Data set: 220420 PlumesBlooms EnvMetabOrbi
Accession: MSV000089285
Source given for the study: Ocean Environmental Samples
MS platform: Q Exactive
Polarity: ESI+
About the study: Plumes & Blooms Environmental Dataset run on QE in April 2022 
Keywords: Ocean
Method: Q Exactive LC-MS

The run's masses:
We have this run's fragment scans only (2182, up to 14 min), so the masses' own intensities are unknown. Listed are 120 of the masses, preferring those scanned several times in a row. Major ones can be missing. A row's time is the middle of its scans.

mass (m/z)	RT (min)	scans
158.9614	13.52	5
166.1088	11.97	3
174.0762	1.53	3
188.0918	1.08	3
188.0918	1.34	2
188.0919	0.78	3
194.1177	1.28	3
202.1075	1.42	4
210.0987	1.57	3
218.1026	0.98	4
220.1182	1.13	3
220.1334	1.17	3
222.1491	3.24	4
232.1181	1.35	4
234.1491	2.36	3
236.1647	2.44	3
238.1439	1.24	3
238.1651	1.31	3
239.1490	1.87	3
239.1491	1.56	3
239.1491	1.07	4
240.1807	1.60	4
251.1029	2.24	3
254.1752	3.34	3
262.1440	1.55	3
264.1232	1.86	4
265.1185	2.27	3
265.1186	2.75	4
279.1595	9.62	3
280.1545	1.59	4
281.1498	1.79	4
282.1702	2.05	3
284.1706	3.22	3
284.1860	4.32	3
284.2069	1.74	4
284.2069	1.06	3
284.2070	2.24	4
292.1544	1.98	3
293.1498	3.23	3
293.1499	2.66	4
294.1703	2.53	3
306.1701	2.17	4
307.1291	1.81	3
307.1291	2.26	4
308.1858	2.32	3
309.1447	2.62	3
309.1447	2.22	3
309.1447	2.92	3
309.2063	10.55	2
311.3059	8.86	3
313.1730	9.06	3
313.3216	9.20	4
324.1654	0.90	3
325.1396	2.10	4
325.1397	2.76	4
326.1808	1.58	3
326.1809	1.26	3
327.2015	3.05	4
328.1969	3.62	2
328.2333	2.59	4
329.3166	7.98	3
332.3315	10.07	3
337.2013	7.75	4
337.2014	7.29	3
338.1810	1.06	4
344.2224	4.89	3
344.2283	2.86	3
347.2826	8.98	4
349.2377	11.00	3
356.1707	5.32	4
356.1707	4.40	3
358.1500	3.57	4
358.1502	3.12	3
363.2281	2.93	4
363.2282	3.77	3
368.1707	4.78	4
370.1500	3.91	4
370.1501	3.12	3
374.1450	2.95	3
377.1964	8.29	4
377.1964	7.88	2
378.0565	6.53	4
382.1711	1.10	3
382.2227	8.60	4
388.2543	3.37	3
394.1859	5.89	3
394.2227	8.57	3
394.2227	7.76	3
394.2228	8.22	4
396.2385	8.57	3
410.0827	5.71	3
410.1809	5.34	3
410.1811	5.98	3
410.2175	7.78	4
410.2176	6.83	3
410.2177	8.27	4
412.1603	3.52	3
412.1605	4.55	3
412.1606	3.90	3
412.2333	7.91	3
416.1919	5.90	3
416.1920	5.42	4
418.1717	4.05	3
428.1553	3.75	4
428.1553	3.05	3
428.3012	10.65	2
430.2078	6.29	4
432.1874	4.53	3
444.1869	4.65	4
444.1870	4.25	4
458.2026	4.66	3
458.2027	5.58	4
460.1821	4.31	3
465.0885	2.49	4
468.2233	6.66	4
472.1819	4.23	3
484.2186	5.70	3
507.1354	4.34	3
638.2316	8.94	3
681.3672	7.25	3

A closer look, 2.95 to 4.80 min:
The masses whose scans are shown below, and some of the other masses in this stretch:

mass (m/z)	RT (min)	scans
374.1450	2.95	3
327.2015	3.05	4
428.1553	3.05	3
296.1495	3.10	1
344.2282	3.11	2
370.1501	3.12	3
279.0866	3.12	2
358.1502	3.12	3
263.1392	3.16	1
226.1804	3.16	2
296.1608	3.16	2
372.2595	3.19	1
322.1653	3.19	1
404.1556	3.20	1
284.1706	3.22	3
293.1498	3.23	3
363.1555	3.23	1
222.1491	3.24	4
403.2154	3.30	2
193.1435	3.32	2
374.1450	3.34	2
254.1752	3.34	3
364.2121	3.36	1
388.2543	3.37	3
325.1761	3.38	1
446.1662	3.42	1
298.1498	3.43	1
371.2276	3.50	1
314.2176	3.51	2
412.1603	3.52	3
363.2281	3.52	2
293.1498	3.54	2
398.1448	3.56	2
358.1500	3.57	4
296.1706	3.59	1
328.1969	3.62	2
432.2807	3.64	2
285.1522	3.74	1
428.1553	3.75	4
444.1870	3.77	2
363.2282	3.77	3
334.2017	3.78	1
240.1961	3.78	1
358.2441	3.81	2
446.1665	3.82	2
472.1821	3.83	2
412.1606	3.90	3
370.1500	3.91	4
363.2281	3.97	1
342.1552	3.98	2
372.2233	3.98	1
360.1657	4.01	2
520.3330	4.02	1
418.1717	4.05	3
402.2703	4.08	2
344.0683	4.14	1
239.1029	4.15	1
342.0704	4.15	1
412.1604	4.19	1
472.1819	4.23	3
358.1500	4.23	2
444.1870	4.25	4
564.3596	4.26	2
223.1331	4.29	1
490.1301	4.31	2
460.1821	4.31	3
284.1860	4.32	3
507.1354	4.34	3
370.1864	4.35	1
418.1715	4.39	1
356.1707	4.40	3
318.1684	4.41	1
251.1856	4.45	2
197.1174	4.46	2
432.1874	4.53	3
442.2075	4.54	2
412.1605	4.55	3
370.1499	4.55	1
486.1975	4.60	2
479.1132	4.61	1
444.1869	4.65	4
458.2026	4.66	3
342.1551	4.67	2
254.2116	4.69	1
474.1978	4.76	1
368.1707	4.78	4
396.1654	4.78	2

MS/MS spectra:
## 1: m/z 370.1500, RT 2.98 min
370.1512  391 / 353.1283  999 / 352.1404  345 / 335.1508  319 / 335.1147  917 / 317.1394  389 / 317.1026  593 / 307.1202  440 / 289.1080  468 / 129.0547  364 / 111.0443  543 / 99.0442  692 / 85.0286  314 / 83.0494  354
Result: The ion is C17H24NO8+. Confidence 0.94.
Peaks:
83.0494 C5H7O+
85.0286 C4H5O2+
99.0442 C5H7O2+
111.0443 C6H7O2+
129.0547 C6H9O3+
289.1080 C16H17O5+
317.1026 C17H17O6+
352.1404 C17H22NO7+
370.1512 precursor

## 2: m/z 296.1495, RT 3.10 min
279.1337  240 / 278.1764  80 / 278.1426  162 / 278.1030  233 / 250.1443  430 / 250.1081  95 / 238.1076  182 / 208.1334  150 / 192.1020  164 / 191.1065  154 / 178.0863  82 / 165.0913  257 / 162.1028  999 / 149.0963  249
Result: Precursor loses CH2O2 to 250.1443. Fragments with one fitting formula: 165.0913 C10H13O2+, 162.1028 C9H12N3+, 149.0963 C10H13O+.

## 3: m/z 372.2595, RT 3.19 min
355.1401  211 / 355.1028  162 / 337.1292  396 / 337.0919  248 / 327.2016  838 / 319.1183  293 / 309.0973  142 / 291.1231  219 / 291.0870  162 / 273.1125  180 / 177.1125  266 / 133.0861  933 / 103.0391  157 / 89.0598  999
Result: Ion C16H38NO8+, likely [M+NH4]+ of C16H34O8; structure open. This scan alone may not settle the call. Confidence 0.84.
Peaks:
89.0598 C4H9O2+
103.0391 C4H7O3+
133.0861 C6H13O3+
177.1125 C8H17O4+
327.2016 C14H31O8+

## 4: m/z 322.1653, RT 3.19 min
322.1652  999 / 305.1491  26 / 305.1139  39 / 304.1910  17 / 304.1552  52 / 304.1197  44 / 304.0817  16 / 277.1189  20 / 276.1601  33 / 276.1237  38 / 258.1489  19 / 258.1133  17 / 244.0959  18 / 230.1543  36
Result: Ion formula probably C17H24NO5+. Confidence 0.84.
Peaks:
230.1543 C15H20NO+
258.1133 C15H16NO3+
258.1489 C16H20NO2+
276.1237 C15H18NO4+
276.1601 C16H22NO3+
304.1552 C17H22NO4+
322.1652 precursor

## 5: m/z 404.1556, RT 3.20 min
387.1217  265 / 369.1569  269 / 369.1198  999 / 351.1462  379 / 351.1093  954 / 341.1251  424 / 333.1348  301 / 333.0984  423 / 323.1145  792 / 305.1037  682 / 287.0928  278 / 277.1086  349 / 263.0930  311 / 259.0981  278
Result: Ion C17H26NO10+, likely [M+NH4]+ of C17H22O10; structure open.

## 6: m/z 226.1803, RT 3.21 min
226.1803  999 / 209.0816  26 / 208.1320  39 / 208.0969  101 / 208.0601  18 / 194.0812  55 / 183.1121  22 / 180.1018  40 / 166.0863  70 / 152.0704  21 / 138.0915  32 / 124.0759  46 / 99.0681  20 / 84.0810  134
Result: Ion formula probably C13H24NO2+. Another ion of the same compound would help confirm this.

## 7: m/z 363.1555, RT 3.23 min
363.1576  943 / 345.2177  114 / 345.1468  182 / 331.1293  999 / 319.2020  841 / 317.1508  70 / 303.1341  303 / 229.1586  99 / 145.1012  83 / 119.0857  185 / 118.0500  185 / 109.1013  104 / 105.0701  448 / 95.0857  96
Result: Ion C18H23N2O6+, likely [M+H]+ of C18H22N2O6; structure open. This scan alone may not settle the call. Confidence 0.92.
Peaks:
95.0857 C7H11+
105.0701 C8H9+
109.1013 C8H13+
118.0500 C4H8NO3+
119.0857 C9H11+
145.1012 C11H13+
229.1586 C16H21O+
303.1341 C16H19N2O4+
317.1508 C17H21N2O4+
331.1293 C17H19N2O5+
363.1576 precursor

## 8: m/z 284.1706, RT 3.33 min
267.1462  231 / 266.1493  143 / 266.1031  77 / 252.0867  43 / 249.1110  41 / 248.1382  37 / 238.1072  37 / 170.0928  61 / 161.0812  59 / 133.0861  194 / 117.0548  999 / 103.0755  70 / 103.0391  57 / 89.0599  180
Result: Tentative formulas, best first: C11H26NO7+ 0.67. If right, neutral C11H22O7, [M+NH4]+. Under C11H26NO7+: assigned ions: 133.0861 C6H13O3+, 117.0548 C5H9O3+, 103.0755 C5H11O2+, 103.0391 C4H7O3+, 89.0599 C4H9O2+.

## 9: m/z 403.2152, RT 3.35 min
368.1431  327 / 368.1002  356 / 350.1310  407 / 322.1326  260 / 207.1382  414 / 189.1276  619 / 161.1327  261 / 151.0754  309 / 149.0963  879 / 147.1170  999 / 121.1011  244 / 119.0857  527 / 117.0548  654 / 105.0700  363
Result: Fragments with one fitting formula: 161.1327 C12H17+, 149.0963 C10H13O+, 147.1170 C11H15+, 121.1011 C9H13+, 119.0857 C9H11+, 117.0548 C5H9O3+, 105.0700 C8H9+.

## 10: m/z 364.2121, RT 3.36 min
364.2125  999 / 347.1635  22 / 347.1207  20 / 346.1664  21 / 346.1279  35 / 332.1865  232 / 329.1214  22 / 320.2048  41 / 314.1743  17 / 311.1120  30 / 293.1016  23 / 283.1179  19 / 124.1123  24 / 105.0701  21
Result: Ion C20H30NO5+, likely [M+H]+ of C20H29NO5; structure open. Confidence 0.76.
Peaks:
105.0701 C8H9+
124.1123 C8H14N+
332.1865 C19H26NO4+
364.2125 precursor

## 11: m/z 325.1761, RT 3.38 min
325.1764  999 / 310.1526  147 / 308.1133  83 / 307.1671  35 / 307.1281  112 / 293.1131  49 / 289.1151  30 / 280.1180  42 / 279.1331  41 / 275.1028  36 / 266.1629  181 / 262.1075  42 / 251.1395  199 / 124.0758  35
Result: Ion formula probably C16H25N2O5+. Confidence 0.69.
Peaks:
124.0758 C7H10NO+
251.1395 C13H19N2O3+
262.1075 C14H16NO4+
266.1629 C14H22N2O3+•
280.1180 C14H18NO5+
310.1526 C15H22N2O5+•
325.1764 precursor

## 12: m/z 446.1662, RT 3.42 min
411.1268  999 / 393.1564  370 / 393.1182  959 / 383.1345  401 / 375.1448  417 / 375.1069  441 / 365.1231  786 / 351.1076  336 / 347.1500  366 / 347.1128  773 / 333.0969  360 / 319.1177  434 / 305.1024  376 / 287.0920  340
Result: Ion C19H28NO11+, likely [M+NH4]+ of C19H24O11; structure open. Confidence 0.89.
Peaks:
287.0920 C16H15O5+
305.1024 C16H17O6+
319.1177 C17H19O6+
333.0969 C17H17O7+
347.1128 C18H19O7+
351.1076 C17H19O8+
365.1231 C18H21O8+
375.1069 C19H19O8+
383.1345 C18H23O9+
393.1182 C19H21O9+

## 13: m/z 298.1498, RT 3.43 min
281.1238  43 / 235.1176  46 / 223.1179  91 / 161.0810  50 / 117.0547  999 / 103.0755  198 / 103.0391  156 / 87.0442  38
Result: [M+NH4]+ of C11H20O8; best candidate, uncertain: COC(=O)COCCOCCOCCOCC(=O)O. Confidence 0.57. Class: Carboxylic acids and derivatives.
Peaks:
103.0391 C4H7O3+
103.0755 C5H11O2+
117.0547 C5H9O3+
161.0810 C7H13O4+
223.1179 C9H19O6+
235.1176 C10H19O6+
281.1238 C11H21O8+
Ranked candidates for C11H20O8 [M+NH4]+:
COC(=O)COCCOCCOCCOCC(=O)O, p=0.57
none of these, p=0.43

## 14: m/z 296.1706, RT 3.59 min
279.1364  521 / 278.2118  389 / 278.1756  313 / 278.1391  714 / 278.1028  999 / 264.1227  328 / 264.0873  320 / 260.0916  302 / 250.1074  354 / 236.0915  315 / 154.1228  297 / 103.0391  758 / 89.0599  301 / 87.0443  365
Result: Ion formula probably C12H26NO7+.

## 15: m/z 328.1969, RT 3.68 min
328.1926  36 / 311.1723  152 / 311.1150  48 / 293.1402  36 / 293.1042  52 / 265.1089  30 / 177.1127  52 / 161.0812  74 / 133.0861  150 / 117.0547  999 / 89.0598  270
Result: [M+NH4]+ of C13H26O8; a weak lead is COC(=O)COCCOCCOCCOCCOCCO or something close to it. Confidence 0.52.
Peaks:
89.0598 C4H9O2+
117.0547 C5H9O3+
133.0861 C6H13O3+
161.0812 C7H13O4+
177.1127 C8H17O4+
Ranked candidates for C13H26O8 [M+NH4]+:
COC(=O)COCCOCCOCCOCCOCCO, p=0.24
none of these, p=0.76

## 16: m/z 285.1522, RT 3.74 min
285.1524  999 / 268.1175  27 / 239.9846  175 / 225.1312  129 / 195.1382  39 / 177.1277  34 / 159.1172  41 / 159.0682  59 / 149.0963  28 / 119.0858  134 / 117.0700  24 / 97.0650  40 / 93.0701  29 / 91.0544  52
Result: Ion formula probably C15H25O3S+. Confidence 0.85.
Peaks:
91.0544 C7H7+
93.0701 C7H9+
97.0650 C6H9O+
117.0700 C9H9+
119.0858 C9H11+
149.0963 C10H13O+
159.1172 C12H15+
177.1277 C12H17O+
195.1382 C12H19O2+
225.1312 C13H21OS+
285.1524 precursor

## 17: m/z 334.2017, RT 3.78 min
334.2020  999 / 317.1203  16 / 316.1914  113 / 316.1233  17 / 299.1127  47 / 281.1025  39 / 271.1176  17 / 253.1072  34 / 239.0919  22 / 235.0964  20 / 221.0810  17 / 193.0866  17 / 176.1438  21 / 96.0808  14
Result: Ion C19H28NO4+, likely [M+H]+ of C19H27NO4; structure open.

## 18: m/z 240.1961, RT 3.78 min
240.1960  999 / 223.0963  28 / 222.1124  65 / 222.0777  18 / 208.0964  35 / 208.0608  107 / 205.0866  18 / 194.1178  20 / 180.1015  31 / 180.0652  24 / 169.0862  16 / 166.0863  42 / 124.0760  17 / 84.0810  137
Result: Ion formula probably C14H26NO2+. The call may need more than this one scan.

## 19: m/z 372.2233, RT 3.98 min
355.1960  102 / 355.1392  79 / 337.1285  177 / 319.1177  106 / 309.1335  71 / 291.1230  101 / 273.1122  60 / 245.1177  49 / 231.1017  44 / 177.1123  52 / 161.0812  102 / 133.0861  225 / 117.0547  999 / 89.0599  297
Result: [M+NH4]+ of C15H30O9; a weak lead is COC(=O)COCCOCCOCCOCCOCCOCCO or something close to it. Confidence 0.52. Class: Carboxylic acids and derivatives.
Peaks:
89.0599 C4H9O2+
117.0547 C5H9O3+
133.0861 C6H13O3+
161.0812 C7H13O4+
177.1123 C8H17O4+
355.1960 C15H31O9+
Ranked candidates for C15H30O9 [M+NH4]+:
COC(=O)COCCOCCOCCOCCOCCOCCO, p=0.17
O=C(O)CCOCCOCCOCCOCCOCCOCCO, p=0.04
none of these, p=0.79

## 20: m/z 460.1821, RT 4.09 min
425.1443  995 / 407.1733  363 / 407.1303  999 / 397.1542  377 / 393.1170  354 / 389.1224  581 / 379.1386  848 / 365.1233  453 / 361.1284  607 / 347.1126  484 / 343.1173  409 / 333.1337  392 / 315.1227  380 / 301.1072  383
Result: Ion C20H30NO11+, likely [M+NH4]+ of C20H26O11; structure open. Confidence 0.97.
Peaks:
301.1072 C17H17O5+
315.1227 C18H19O5+
333.1337 C18H21O6+
343.1173 C19H19O6+
347.1126 C18H19O7+
361.1284 C19H21O7+
365.1233 C18H21O8+
379.1386 C19H23O8+
425.1443 C20H25O10+

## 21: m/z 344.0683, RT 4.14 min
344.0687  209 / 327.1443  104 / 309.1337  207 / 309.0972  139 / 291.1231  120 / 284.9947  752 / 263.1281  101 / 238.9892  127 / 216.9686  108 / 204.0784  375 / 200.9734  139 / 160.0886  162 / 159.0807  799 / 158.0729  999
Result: Likely calcium adduct ion: CaC9H22NO8S+. Confidence 0.66.

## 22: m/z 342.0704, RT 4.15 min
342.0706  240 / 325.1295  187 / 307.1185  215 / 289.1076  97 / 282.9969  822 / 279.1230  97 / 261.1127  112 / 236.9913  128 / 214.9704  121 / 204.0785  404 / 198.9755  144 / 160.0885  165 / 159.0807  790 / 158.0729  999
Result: Ion formula probably C15H21BrNO3+. Confidence 0.65.
Peaks:
158.0729 C11H10O+•
159.0807 C11H11O+
160.0885 C11H12O+•
198.9755 C8H8BrO+
204.0785 C12H12O3+•
214.9704 C8H8BrO2+
236.9913 C11H10BrO+
282.9969 C12H12BrO3+
342.0706 precursor

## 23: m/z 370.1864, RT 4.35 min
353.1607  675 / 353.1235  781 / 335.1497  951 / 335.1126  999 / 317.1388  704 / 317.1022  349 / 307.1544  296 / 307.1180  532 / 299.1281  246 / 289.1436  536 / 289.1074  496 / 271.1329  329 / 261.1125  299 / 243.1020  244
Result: Ion C18H28NO7+, likely [M+NH4]+ of C18H24O7; structure open. Confidence 1.00.
Peaks:
243.1020 C15H15O3+
261.1125 C15H17O4+
271.1329 C17H19O3+
289.1074 C16H17O5+
289.1436 C17H21O4+
299.1281 C18H19O4+
307.1180 C16H19O6+
307.1544 C17H23O5+
317.1388 C18H21O5+
335.1497 C18H23O6+
353.1607 C18H25O7+

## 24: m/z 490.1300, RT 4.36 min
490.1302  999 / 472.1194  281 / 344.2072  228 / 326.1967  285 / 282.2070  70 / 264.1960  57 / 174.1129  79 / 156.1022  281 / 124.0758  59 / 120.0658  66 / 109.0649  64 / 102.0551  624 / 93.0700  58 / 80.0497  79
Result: Tentative formulas, best first: C22H29KNO7S+ 0.48. Precursor loses H2O to 472.1194. Fragments with one fitting formula: 174.1129 C8H16NO3+, 156.1022 C8H14NO2+, 124.0758 C7H10NO+, 120.0658 C4H10NO3+, 109.0649 C7H9O+, 102.0551 C4H8NO2+, 93.0700 C7H9+, 80.0497 C5H6N+.

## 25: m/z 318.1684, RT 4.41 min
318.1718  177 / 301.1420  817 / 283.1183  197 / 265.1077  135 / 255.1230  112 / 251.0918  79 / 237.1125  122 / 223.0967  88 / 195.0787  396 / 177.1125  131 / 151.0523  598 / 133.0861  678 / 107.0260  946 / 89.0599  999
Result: [M+NH4]+ of C12H25ClO6; best candidate, uncertain: OCCOCCOCCOCCOCCOCCCl. Confidence 0.56.
Peaks:
89.0599 C4H9O2+
107.0260 C4H8ClO+
133.0861 C6H13O3+
151.0523 C6H12ClO2+
301.1420 C12H26ClO6+
318.1718 precursor
Ranked candidates for C12H25ClO6 [M+NH4]+:
OCCOCCOCCOCCOCCOCCCl, p=0.56
none of these, p=0.44

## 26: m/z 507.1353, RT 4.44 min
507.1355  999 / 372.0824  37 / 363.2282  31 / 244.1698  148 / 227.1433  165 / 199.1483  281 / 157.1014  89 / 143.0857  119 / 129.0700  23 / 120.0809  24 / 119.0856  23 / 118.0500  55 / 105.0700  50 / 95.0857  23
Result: Fragments with one fitting formula: 157.1014 C12H13+, 143.0857 C11H11+, 129.0700 C10H9+, 120.0809 C8H10N+, 119.0856 C9H11+, 118.0500 C4H8NO3+, 105.0700 C8H9+, 95.0857 C7H11+.

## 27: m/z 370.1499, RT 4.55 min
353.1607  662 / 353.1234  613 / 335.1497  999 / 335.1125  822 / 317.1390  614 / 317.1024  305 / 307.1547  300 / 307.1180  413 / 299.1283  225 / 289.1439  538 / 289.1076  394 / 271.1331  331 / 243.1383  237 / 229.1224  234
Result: Ion C17H24NO8+, likely [M+NH4]+ of C17H20O8; structure open. Confidence 0.87.
Peaks:
229.1224 C15H17O2+
243.1383 C16H19O2+
289.1076 C16H17O5+
307.1180 C16H19O6+
317.1024 C17H17O6+
335.1125 C17H19O7+
353.1234 C17H21O8+

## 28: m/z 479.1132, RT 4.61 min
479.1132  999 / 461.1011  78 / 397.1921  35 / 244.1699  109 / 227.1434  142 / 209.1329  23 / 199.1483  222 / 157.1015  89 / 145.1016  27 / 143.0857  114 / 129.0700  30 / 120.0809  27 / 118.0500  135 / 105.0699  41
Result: Tentative formulas, best first: C21H23N2O9S+ 0.28. Fragments with one fitting formula: 157.1015 C12H13+, 145.1016 C11H13+, 143.0857 C11H11+, 129.0700 C10H9+, 120.0809 C8H10N+, 118.0500 C4H8NO3+, 105.0699 C8H9+.

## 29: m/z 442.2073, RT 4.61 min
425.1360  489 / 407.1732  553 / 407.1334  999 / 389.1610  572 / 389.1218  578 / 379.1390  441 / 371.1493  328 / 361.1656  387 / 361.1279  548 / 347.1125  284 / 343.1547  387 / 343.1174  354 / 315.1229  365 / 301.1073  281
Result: Ion C21H32NO9+, likely [M+NH4]+ of C21H28O9; structure open. Confidence 0.92.
Peaks:
315.1229 C18H19O5+
343.1174 C19H19O6+
343.1547 C20H23O5+
347.1125 C18H19O7+
361.1279 C19H21O7+
361.1656 C20H25O6+
371.1493 C21H23O6+
379.1390 C19H23O8+
389.1610 C21H25O7+

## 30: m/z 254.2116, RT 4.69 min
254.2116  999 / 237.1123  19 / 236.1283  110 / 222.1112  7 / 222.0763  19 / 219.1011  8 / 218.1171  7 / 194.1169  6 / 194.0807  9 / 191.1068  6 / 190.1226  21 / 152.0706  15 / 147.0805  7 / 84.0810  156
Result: Fragments with one fitting formula: 84.0810 C5H10N+. Often a marker: 84.0810 (lysine or pipecolate immonium); isomers are possible.

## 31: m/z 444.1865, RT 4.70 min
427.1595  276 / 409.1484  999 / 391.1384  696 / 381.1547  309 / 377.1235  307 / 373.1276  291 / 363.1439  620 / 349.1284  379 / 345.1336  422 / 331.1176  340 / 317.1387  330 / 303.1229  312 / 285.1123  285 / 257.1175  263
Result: Ion C20H30NO10+, likely [M+NH4]+ of C20H26O10; structure open. Confidence 0.99.
Peaks:
285.1123 C17H17O4+
303.1229 C17H19O5+
317.1387 C18H21O5+
331.1176 C18H19O6+
345.1336 C19H21O6+
349.1284 C18H21O7+
363.1439 C19H23O7+
377.1235 C19H21O8+
381.1547 C19H25O8+
391.1384 C20H23O8+
427.1595 C20H27O10+

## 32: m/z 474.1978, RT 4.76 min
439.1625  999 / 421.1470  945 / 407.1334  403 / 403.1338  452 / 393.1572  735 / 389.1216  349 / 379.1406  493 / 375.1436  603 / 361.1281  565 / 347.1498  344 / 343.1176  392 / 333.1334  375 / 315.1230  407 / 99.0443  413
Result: Ion C21H32NO11+, likely [M+NH4]+ of C21H28O11; structure open. Confidence 0.89.
Peaks:
99.0443 C5H7O2+
315.1230 C18H19O5+
333.1334 C18H21O6+
343.1176 C19H19O6+
347.1498 C19H23O6+
361.1281 C19H21O7+
375.1436 C20H23O7+
407.1334 C20H23O9+

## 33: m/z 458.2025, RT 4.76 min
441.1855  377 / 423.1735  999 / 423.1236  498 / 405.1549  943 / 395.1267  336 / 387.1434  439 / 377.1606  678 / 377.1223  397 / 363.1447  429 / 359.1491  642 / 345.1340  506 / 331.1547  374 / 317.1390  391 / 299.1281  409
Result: The ion is C21H32NO10+. Confidence 1.00.
Peaks:
299.1281 C18H19O4+
317.1390 C18H21O5+
331.1547 C19H23O5+
345.1340 C19H21O6+
359.1491 C20H23O6+
363.1447 C19H23O7+
377.1606 C20H25O7+
387.1434 C21H23O7+
405.1549 C21H25O8+

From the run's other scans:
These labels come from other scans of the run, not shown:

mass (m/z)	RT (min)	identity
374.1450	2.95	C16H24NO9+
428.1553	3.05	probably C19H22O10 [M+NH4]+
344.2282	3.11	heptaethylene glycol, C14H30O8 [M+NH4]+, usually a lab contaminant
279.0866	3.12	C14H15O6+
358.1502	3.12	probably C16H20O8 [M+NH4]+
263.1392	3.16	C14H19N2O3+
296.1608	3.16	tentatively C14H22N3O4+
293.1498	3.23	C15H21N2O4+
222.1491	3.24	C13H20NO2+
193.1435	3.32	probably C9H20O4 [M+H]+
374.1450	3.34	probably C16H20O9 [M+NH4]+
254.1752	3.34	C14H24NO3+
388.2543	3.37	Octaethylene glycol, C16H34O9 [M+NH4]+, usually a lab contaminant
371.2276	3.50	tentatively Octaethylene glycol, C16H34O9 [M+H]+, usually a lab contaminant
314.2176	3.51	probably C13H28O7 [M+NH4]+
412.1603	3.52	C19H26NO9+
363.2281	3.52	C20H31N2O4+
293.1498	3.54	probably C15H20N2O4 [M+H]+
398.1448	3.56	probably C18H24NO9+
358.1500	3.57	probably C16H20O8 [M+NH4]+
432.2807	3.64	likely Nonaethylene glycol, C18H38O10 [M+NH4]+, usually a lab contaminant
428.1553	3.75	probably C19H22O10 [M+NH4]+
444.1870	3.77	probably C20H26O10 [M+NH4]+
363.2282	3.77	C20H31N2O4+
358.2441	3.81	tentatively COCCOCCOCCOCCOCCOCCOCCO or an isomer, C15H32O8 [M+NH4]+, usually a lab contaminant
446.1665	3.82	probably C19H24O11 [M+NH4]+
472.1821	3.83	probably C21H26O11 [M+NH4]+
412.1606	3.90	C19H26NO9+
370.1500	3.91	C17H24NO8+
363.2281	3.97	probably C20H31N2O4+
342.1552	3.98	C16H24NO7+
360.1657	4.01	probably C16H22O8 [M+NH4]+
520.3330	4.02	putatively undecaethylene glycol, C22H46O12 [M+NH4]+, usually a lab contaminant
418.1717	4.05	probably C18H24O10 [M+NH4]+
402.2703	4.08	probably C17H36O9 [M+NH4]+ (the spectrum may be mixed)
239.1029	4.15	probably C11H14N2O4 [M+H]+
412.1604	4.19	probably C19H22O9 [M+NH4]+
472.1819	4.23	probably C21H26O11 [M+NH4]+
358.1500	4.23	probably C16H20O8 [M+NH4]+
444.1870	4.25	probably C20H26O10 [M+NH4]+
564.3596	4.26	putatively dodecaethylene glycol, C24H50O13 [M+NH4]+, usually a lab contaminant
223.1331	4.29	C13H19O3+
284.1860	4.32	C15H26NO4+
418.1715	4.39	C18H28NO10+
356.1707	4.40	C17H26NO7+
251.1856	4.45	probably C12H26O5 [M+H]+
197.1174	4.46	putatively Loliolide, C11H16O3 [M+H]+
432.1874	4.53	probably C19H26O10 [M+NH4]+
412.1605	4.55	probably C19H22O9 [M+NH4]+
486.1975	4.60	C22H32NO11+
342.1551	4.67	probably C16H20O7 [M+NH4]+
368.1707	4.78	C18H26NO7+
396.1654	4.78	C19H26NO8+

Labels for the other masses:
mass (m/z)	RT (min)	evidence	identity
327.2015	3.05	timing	probably [M+H]+ of the molecule that gives 344.2282 (heptaethylene glycol), usually a lab contaminant
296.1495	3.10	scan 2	no label
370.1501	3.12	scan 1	C17H24NO8+
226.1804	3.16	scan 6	tentatively C13H24NO2+
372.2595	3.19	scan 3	probably C16H34O8 [M+NH4]+
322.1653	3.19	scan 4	tentatively C17H24NO5+
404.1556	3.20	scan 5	probably C17H22O10 [M+NH4]+
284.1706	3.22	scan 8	no label
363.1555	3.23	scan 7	probably C18H22N2O6 [M+H]+
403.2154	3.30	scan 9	no label
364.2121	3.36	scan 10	probably C20H29NO5 [M+H]+
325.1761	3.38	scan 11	tentatively C16H25N2O5+
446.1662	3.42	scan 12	probably C19H24O11 [M+NH4]+
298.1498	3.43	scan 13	tentatively COC(=O)COCCOCCOCCOCC(=O)O, C11H20O8 [M+NH4]+, usually a lab contaminant
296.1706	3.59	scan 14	tentatively C12H26NO7+
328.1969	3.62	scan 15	tentatively COC(=O)COCCOCCOCCOCCOCCO or an isomer, C13H26O8 [M+NH4]+, usually a lab contaminant
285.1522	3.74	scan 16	tentatively C15H25O3S+
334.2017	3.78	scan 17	probably C19H27NO4 [M+H]+
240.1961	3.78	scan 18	tentatively C14H26NO2+
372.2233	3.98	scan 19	tentatively COC(=O)COCCOCCOCCOCCOCCOCCO or an isomer, C15H30O9 [M+NH4]+, usually a lab contaminant
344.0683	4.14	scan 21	probably a calcium adduct ion
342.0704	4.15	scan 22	tentatively C15H21BrNO3+
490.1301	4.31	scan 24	no label
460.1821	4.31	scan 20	probably C20H26O11 [M+NH4]+
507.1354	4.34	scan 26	no label
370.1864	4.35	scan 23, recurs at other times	probably C18H24O7 [M+NH4]+ (perhaps background, or a peak's tail)
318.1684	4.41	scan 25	tentatively OCCOCCOCCOCCOCCOCCCl, C12H25ClO6 [M+NH4]+, usually a lab contaminant
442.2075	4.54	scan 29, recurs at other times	probably C21H28O9 [M+NH4]+ (perhaps background, or a peak's tail)
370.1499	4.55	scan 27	probably C17H20O8 [M+NH4]+
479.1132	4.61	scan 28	no label
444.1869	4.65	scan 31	probably C20H26O10 [M+NH4]+
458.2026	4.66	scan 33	C21H32NO10+
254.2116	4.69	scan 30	no label
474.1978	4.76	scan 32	probably C21H28O11 [M+NH4]+

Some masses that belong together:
- At 3.11 min, 2 masses probably come from one molecule, heptaethylene glycol (C14H30O8), usually a lab contaminant: 344.2282 [M+NH4]+ and 327.2015 [M+H]+.